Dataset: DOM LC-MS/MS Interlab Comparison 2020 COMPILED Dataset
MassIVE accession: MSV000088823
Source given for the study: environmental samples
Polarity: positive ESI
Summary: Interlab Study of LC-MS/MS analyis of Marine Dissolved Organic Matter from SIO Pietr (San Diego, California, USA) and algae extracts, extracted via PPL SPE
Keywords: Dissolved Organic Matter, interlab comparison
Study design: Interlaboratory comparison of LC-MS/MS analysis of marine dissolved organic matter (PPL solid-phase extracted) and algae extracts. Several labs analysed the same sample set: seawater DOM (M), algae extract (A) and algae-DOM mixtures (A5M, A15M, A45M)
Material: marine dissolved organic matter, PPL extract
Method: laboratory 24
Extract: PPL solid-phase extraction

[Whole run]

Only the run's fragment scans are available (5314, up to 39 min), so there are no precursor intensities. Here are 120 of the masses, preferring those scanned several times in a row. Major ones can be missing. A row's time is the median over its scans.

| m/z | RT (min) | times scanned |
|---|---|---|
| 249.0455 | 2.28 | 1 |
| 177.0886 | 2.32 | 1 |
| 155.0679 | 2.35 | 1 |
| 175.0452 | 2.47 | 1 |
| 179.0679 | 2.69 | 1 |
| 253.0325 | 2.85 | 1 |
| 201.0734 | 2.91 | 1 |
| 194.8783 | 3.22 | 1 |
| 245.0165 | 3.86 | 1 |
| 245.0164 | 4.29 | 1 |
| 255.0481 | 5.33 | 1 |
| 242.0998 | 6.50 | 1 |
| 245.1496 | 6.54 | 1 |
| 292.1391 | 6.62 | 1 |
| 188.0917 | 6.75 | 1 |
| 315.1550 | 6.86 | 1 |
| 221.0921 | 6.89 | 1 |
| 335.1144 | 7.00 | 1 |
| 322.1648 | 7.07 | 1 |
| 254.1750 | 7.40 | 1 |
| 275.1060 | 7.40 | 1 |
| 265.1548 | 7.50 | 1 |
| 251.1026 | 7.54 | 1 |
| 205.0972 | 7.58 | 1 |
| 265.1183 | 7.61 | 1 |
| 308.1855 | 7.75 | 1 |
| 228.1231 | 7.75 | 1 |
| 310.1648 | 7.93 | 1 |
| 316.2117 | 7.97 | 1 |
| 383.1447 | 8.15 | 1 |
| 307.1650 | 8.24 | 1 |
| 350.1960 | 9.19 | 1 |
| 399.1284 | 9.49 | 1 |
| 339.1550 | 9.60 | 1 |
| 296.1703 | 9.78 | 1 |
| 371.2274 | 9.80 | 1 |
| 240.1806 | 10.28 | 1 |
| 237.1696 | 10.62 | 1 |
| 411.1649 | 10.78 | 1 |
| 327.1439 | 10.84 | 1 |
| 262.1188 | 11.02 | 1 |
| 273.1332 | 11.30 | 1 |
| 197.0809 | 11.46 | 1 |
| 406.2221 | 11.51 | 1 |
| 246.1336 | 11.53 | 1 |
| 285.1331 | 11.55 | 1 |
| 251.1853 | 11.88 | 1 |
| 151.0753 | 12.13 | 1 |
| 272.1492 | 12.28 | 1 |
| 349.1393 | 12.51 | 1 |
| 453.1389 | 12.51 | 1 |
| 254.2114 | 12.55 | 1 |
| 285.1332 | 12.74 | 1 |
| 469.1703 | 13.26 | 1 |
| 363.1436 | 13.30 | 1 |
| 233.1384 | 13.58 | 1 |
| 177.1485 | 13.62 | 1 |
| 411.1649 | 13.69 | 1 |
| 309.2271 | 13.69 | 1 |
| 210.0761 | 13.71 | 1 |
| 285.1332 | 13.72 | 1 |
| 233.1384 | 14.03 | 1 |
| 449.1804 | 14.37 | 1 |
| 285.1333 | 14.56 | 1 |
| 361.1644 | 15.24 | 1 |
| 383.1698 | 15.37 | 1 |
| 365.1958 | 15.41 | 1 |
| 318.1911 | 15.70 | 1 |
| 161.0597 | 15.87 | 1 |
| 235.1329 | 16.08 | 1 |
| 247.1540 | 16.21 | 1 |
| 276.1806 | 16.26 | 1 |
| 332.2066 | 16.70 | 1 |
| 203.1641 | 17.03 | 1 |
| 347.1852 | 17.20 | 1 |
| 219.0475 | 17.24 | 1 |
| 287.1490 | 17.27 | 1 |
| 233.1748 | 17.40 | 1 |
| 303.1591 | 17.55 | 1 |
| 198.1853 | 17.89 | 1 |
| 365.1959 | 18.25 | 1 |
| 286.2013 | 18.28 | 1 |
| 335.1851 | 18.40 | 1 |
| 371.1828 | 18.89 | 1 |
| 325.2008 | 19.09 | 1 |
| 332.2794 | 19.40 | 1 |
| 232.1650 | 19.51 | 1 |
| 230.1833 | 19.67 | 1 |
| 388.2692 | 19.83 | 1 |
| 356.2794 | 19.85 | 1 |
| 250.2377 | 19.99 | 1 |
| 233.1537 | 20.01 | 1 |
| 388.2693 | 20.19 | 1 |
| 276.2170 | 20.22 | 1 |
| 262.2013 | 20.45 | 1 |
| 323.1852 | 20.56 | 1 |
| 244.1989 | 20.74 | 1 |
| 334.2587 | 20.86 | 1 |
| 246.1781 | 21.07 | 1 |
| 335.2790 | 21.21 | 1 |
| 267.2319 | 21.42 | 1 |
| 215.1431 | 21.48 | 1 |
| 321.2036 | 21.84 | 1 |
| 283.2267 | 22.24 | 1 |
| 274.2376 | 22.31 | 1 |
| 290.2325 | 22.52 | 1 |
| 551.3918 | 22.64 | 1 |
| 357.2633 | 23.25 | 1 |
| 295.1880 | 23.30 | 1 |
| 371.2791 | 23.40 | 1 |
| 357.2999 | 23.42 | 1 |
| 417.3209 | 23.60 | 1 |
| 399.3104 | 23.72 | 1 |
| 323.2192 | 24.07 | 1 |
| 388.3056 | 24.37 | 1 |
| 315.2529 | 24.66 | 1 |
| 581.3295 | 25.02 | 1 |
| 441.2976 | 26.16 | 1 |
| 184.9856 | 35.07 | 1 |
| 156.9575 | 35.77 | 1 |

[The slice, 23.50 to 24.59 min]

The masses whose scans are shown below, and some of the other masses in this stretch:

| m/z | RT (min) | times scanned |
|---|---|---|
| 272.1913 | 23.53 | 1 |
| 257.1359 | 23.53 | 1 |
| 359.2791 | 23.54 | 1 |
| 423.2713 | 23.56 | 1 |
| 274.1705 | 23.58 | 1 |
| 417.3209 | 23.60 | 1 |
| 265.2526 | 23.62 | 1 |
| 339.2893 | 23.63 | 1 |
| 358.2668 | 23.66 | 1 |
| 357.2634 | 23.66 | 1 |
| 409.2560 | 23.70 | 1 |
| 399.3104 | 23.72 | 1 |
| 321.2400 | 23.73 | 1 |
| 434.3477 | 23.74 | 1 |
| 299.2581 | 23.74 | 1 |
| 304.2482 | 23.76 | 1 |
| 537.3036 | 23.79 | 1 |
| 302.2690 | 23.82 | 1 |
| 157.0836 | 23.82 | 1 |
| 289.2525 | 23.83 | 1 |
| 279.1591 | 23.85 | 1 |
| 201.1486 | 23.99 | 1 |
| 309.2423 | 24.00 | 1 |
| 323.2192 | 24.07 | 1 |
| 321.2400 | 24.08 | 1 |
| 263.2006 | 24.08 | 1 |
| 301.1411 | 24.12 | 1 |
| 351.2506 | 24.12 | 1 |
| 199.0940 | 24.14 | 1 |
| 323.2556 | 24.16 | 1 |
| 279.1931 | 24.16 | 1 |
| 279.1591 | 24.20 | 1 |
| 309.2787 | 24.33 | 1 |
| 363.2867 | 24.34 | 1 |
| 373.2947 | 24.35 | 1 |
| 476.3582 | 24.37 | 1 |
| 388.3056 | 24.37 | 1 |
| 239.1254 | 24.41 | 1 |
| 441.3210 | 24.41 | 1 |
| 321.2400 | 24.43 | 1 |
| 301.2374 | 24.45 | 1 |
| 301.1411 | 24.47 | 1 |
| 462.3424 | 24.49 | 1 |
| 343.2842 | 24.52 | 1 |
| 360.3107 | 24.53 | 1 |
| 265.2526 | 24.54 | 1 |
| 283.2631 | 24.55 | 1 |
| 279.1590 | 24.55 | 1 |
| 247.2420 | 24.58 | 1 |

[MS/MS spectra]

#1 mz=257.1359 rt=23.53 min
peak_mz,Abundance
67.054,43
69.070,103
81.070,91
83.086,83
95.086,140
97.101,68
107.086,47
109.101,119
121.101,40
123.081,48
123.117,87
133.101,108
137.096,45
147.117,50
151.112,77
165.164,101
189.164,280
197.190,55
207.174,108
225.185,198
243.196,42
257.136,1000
By mass alone: 147.117 C11H15+, 133.101 C10H13+, 121.101 C9H13+, 107.086 C8H11+, 97.101 C7H13+, 95.086 C7H11+, 83.086 C6H11+, 81.070 C6H9+, 69.070 C5H9+, 67.054 C5H7+. Formula: undetermined. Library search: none.

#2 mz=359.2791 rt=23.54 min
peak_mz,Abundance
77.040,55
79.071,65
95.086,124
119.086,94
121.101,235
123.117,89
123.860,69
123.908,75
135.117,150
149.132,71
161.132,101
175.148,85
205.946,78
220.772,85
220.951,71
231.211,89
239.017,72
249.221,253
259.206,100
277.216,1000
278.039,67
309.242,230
Likely formula C20H38O5 ([M+H]+, ion C20H39O5+). Likely class: Fatty Acyls.
Peak assignments: 77.040 C6H5+; 95.086 C7H11+; 119.086 C9H11+; 121.101 C9H13+; 123.117 C9H15+; 135.117 C10H15+; 149.132 C11H17+; 161.132 C12H17+; 175.148 C13H19+; 231.211 C17H27+; 249.221 C17H29O+; 259.206 C18H27O+; 277.216 C18H29O2+; 309.242 C19H33O3+

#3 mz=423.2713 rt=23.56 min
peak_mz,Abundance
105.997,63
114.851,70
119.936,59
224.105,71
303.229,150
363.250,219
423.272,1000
Likely formula C22H40O6 ([M+Na]+, ion C22H40NaO6+).
Peak assignments: 224.105 C12H16O4+•; 303.229 C18H32NaO2+; 363.250 C20H36NaO4+ (loss of C2H4O2); 423.272 C22H40NaO6+ (precursor)

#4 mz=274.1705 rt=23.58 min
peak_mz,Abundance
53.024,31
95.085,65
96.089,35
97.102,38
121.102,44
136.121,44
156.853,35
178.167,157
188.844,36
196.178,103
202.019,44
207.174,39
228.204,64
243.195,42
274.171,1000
Formula: undetermined. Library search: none.

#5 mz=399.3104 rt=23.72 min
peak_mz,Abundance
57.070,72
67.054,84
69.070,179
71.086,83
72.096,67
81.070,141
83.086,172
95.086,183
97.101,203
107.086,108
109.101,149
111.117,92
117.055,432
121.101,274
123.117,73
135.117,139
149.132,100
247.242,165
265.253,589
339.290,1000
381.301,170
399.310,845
Ion formula probably C23H43O5+.
Peak assignments: 57.070 C4H9+; 67.054 C5H7+; 69.070 C5H9+; 71.086 C5H11+; 81.070 C6H9+; 83.086 C6H11+; 95.086 C7H11+; 97.101 C7H13+; 107.086 C8H11+; 109.101 C8H13+; 111.117 C8H15+; 117.055 C5H9O3+; 121.101 C9H13+; 123.117 C9H15+; 135.117 C10H15+; 149.132 C11H17+; 247.242 C18H31+; 265.253 C18H33O+; 339.290 C21H39O3+ (loss of C2H4O2); 381.301 C23H41O4+ (loss of H2O); 399.310 C23H43O5+ (precursor)

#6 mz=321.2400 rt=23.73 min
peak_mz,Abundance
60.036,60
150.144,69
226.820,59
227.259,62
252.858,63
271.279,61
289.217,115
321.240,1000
The ion is C18H34NaO3+. Another ion of the same compound would help confirm this.

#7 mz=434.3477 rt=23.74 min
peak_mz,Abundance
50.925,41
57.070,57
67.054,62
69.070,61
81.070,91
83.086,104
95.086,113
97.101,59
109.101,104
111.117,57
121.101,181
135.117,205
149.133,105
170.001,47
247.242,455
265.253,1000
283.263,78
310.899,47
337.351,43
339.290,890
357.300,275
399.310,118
Likely formula C23H44O6 ([M+NH4]+, ion C23H48NO6+).
Peak assignments: 57.070 C4H9+; 67.054 C5H7+; 69.070 C5H9+; 81.070 C6H9+; 83.086 C6H11+; 95.086 C7H11+; 97.101 C7H13+; 109.101 C8H13+; 111.117 C8H15+; 121.101 C9H13+; 135.117 C10H15+; 149.133 C11H17+; 283.263 C18H35O2+; 339.290 C21H39O3+; 357.300 C21H41O4+ (loss of C2H7NO2); 399.310 C23H43O5+ (loss of H2O + NH3)

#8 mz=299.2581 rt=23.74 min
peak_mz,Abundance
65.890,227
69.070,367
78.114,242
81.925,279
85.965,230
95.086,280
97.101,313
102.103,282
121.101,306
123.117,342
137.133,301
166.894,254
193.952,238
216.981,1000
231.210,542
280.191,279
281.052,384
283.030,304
The ion is C18H35O3+. A better scan would help confirm this.

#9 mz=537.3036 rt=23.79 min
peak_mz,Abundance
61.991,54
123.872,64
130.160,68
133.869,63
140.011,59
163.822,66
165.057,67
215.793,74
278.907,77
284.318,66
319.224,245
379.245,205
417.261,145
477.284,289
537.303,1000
Ion formula probably C27H46NaO9+. The call may need more than this one scan.
Peak assignments: 140.011 C6H4O4+•; 319.224 C18H32NaO3+; 379.245 C20H36NaO5+; 417.261 C23H38NaO5+; 477.284 C25H42NaO7+ (loss of C2H4O2); 537.303 C27H46NaO9+ (precursor)

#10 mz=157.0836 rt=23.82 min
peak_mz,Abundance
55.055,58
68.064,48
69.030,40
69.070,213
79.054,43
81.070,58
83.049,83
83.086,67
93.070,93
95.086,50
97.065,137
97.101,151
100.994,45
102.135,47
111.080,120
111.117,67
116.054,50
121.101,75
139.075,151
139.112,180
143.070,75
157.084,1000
Likely formula C6H14O3 ([M+Na]+, ion C6H14NaO3+).

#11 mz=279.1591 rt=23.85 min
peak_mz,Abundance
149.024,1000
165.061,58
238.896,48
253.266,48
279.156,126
Likely formula C16H22O4 ([M+H]+, ion C16H23O4+). Likely class: Benzene and substituted derivatives.
Ranked candidates for C16H22O4 [M+H]+: Dibutyl phthalate, CCCCOC(=O)c1ccccc1C(=O)OCCCC: 26%; Octyl hydrogen phthalate, CCCCCCCCOC(=O)c1ccccc1C(=O)O: 6%; Diisobutyl phthalate, CC(C)COC(=O)c1ccccc1C(=O)OCC(C)C: 4%; none of these: 64%
Peak assignments: 149.024 C8H5O3+; 279.156 C16H23O4+ (precursor)

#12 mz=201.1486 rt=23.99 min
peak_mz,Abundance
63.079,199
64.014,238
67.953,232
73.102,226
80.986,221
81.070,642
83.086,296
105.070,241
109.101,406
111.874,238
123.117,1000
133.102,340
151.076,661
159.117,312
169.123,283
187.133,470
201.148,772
Ion formula probably C11H21O3+.
Peak assignments: 73.102 C5H13+; 81.070 C6H9+; 83.086 C6H11+; 105.070 C8H9+; 109.101 C8H13+ (loss of C3H8O3); 123.117 C9H15+ (loss of C2H6O3); 133.102 C10H13+; 169.123 C10H17O2+ (loss of CH4O); 187.133 C10H19O3+ (loss of CH2); 201.148 C11H21O3+ (precursor)

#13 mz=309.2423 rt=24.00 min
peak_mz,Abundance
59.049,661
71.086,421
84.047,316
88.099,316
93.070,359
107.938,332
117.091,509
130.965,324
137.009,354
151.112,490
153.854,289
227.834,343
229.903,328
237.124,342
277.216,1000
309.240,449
Ion formula probably C19H33O3+.
Peak assignments: 59.049 C3H7O+; 71.086 C5H11+; 93.070 C7H9+; 117.091 C6H13O2+; 151.112 C10H15O+; 277.216 C18H29O2+ (loss of CH4O); 309.240 C19H33O3+ (precursor)

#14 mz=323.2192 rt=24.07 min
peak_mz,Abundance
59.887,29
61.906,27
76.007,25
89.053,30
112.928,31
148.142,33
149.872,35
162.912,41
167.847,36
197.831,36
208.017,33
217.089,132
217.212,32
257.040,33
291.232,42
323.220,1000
Ion formula probably C17H32NaO4+. Another ion of the same compound would help confirm this.

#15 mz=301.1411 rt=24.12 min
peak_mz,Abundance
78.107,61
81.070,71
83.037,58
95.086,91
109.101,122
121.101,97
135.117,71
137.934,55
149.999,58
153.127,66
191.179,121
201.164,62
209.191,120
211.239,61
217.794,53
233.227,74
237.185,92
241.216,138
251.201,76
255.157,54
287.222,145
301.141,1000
The ion is C16H22NaO4+. Another ion of the same compound would help confirm this.

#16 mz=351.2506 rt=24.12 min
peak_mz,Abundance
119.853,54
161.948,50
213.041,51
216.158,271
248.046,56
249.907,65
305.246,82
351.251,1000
Ion formula probably C19H36NaO4+. Another ion of the same compound would help confirm this.

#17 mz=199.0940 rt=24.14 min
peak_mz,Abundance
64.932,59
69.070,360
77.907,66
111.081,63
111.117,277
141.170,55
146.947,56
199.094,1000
By mass alone: 69.070 C5H9+. Tentative formulas, best first: C8H16NaO4+ 0.09. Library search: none.

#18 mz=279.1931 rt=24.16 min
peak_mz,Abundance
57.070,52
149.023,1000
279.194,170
By mass alone: 57.070 C4H9+. Tentative formulas, best first: C15H28NaO3+ 0.09. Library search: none.

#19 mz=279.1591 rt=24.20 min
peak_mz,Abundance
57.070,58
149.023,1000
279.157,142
Likely formula C16H22O4 ([M+H]+, ion C16H23O4+).
Peak assignments: 57.070 C4H9+; 149.023 C8H5O3+; 279.157 C16H23O4+ (precursor)

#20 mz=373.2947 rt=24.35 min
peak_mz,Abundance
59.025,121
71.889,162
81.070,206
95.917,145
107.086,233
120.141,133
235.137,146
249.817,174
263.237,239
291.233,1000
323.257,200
Likely formula C21H40O5 ([M+H]+, ion C21H41O5+).
Peak assignments: 81.070 C6H9+; 107.086 C8H11+; 263.237 C18H31O+; 291.233 C19H31O2+

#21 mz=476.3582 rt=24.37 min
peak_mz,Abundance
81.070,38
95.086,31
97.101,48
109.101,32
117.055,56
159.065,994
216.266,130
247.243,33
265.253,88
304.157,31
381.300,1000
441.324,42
Ion formula probably C25H50NO7+.
Peak assignments: 97.101 C7H13+; 117.055 C5H9O3+; 159.065 C7H11O4+; 265.253 C18H33O+; 381.300 C23H41O4+

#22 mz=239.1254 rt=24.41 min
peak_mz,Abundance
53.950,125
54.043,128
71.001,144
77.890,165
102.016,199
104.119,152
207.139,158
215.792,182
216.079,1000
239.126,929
The ion is C11H20NaO4+. Another ion of the same compound would help confirm this.

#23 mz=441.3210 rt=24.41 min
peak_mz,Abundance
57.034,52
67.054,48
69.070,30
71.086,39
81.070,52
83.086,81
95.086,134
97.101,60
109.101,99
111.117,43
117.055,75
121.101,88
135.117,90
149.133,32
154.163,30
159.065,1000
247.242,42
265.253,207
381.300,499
Likely formula C25H44O6 ([M+H]+, ion C25H45O6+). Likely class: Glycerolipids.
Peak assignments: 57.034 C3H5O+; 67.054 C5H7+; 81.070 C6H9+; 83.086 C6H11+; 95.086 C7H11+; 97.101 C7H13+; 109.101 C8H13+; 111.117 C8H15+; 117.055 C5H9O3+; 121.101 C9H13+; 135.117 C10H15+; 159.065 C7H11O4+; 247.242 C18H31+; 265.253 C18H33O+; 381.300 C23H41O4+ (loss of C2H4O2)

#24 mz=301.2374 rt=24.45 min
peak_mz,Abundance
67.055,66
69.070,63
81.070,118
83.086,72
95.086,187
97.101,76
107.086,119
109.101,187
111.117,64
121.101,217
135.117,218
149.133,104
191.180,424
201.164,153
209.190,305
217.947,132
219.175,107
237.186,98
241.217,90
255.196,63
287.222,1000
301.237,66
Likely formula C17H32O4 ([M+H]+, ion C17H33O4+). Likely class: Fatty Acyls.
Ranked candidates for C17H32O4 [M+H]+: Dimethyl Pentadecanedioate, COC(=O)CCCCCCCCCCCCCC(=O)OC: 15%; none of these: 85%
Peak assignments: 67.055 C5H7+; 69.070 C5H9+; 81.070 C6H9+; 83.086 C6H11+; 95.086 C7H11+; 97.101 C7H13+; 107.086 C8H11+; 109.101 C8H13+; 111.117 C8H15+; 121.101 C9H13+; 135.117 C10H15+; 149.133 C11H17+; 191.180 C14H23+; 201.164 C15H21+; 209.190 C14H25O+ (loss of C3H8O3); 219.175 C15H23O+; 237.186 C15H25O2+; 241.217 C15H29O2+ (loss of C2H4O2); 255.196 C15H27O3+ (loss of C2H6O); 287.222 C16H31O4+ (loss of CH2); 301.237 C17H33O4+ (precursor)

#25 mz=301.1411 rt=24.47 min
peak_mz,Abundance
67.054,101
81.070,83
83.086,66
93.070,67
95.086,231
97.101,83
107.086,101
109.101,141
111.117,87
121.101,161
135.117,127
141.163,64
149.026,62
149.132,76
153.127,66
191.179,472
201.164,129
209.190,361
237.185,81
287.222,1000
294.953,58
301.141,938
The ion is C16H22NaO4+. Another ion of the same compound would help confirm this.

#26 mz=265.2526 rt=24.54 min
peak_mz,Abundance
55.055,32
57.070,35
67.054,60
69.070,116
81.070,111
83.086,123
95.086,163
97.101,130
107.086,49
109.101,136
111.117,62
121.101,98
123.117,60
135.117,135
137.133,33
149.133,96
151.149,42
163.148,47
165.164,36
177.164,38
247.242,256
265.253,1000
The ion is C18H33O+. Likely class: Fatty Acyls.
Peak assignments: 55.055 C4H7+; 57.070 C4H9+; 67.054 C5H7+; 69.070 C5H9+; 81.070 C6H9+; 83.086 C6H11+; 95.086 C7H11+; 97.101 C7H13+; 107.086 C8H11+; 109.101 C8H13+; 111.117 C8H15+; 121.101 C9H13+; 123.117 C9H15+; 135.117 C10H15+; 137.133 C10H17+; 149.133 C11H17+; 151.149 C11H19+; 163.148 C12H19+; 165.164 C12H21+; 177.164 C13H21+ (loss of C5H12O); 247.242 C18H31+ (loss of H2O); 265.253 C18H33O+ (precursor)

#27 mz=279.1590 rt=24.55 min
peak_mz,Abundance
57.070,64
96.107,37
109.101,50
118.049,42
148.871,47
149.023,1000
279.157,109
Likely formula C16H22O4 ([M+H]+, ion C16H23O4+).
Peak assignments: 57.070 C4H9+; 109.101 C8H13+; 149.023 C8H5O3+; 279.157 C16H23O4+ (precursor)

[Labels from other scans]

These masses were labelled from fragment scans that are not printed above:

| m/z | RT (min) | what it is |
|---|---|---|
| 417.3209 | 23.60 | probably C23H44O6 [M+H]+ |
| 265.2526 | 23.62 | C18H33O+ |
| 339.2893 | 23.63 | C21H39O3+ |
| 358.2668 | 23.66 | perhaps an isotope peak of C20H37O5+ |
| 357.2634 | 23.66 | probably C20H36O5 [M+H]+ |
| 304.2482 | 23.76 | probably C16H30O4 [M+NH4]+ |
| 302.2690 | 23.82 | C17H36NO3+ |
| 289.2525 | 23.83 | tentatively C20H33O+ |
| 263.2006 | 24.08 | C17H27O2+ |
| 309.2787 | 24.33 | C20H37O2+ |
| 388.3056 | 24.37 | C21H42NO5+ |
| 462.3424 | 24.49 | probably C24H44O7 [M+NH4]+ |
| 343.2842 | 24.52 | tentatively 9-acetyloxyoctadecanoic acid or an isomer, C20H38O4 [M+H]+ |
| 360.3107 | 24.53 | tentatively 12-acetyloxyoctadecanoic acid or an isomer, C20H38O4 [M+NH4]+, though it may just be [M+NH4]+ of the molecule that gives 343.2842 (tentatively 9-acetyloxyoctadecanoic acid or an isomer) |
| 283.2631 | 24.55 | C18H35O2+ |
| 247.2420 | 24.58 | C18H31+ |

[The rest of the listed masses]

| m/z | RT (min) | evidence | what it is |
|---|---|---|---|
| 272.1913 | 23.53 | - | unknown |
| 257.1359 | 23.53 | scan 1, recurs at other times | unknown (perhaps background, or a peak's tail) |
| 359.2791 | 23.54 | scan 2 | probably C20H38O5 [M+H]+ |
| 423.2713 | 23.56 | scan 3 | probably C22H40O6 [M+Na]+ |
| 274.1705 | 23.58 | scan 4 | unknown |
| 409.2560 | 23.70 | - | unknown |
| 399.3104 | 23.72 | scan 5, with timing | probably [M+H-H2O]+ of the molecule that gives 434.3477 (C23H44O6) |
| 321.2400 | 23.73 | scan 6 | probably C18H34NaO3+ |
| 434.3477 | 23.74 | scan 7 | probably C23H44O6 [M+NH4]+ |
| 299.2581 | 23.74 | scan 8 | probably C18H35O3+ |
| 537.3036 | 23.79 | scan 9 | tentatively C27H46NaO9+ |
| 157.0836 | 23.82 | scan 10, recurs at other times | probably C6H14O3 [M+Na]+ (perhaps background, or a peak's tail) |
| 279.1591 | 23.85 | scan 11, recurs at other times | probably C16H22O4 [M+H]+ (perhaps background, or a peak's tail) |
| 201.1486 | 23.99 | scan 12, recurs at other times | tentatively C11H21O3+ (perhaps background, or a peak's tail) |
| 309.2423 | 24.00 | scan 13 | tentatively C19H33O3+ |
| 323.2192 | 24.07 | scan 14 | tentatively C17H32NaO4+ |
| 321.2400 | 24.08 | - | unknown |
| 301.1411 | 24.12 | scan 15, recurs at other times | probably C16H22NaO4+ (perhaps background, or a peak's tail) |
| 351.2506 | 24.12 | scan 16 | tentatively C19H36NaO4+ |
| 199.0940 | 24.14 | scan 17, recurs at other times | unknown (perhaps background, or a peak's tail) |
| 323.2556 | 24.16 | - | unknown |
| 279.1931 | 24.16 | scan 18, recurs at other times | unknown (perhaps background, or a peak's tail) |
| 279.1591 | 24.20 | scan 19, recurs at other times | probably C16H22O4 [M+H]+ (perhaps background, or a peak's tail) |
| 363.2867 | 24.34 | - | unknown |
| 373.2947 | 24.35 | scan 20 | probably C21H40O5 [M+H]+ |
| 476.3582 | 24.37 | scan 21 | tentatively C25H50NO7+ |
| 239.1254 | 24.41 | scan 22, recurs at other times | probably C11H20NaO4+ (perhaps background, or a peak's tail) |
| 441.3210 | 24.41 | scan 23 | probably C25H44O6 [M+H]+ |
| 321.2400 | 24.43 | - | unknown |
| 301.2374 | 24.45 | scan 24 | probably C17H32O4 [M+H]+ |
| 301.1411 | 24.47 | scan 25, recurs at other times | probably C16H22NaO4+ (perhaps background, or a peak's tail) |
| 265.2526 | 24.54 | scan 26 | C18H33O+ |
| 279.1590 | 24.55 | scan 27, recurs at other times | probably C16H22O4 [M+H]+ (perhaps background, or a peak's tail) |

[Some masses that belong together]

- At 23.74 min, 2 masses probably come from one molecule, C23H44O6: 434.3477 [M+NH4]+ and 399.3104 [M+H-H2O]+.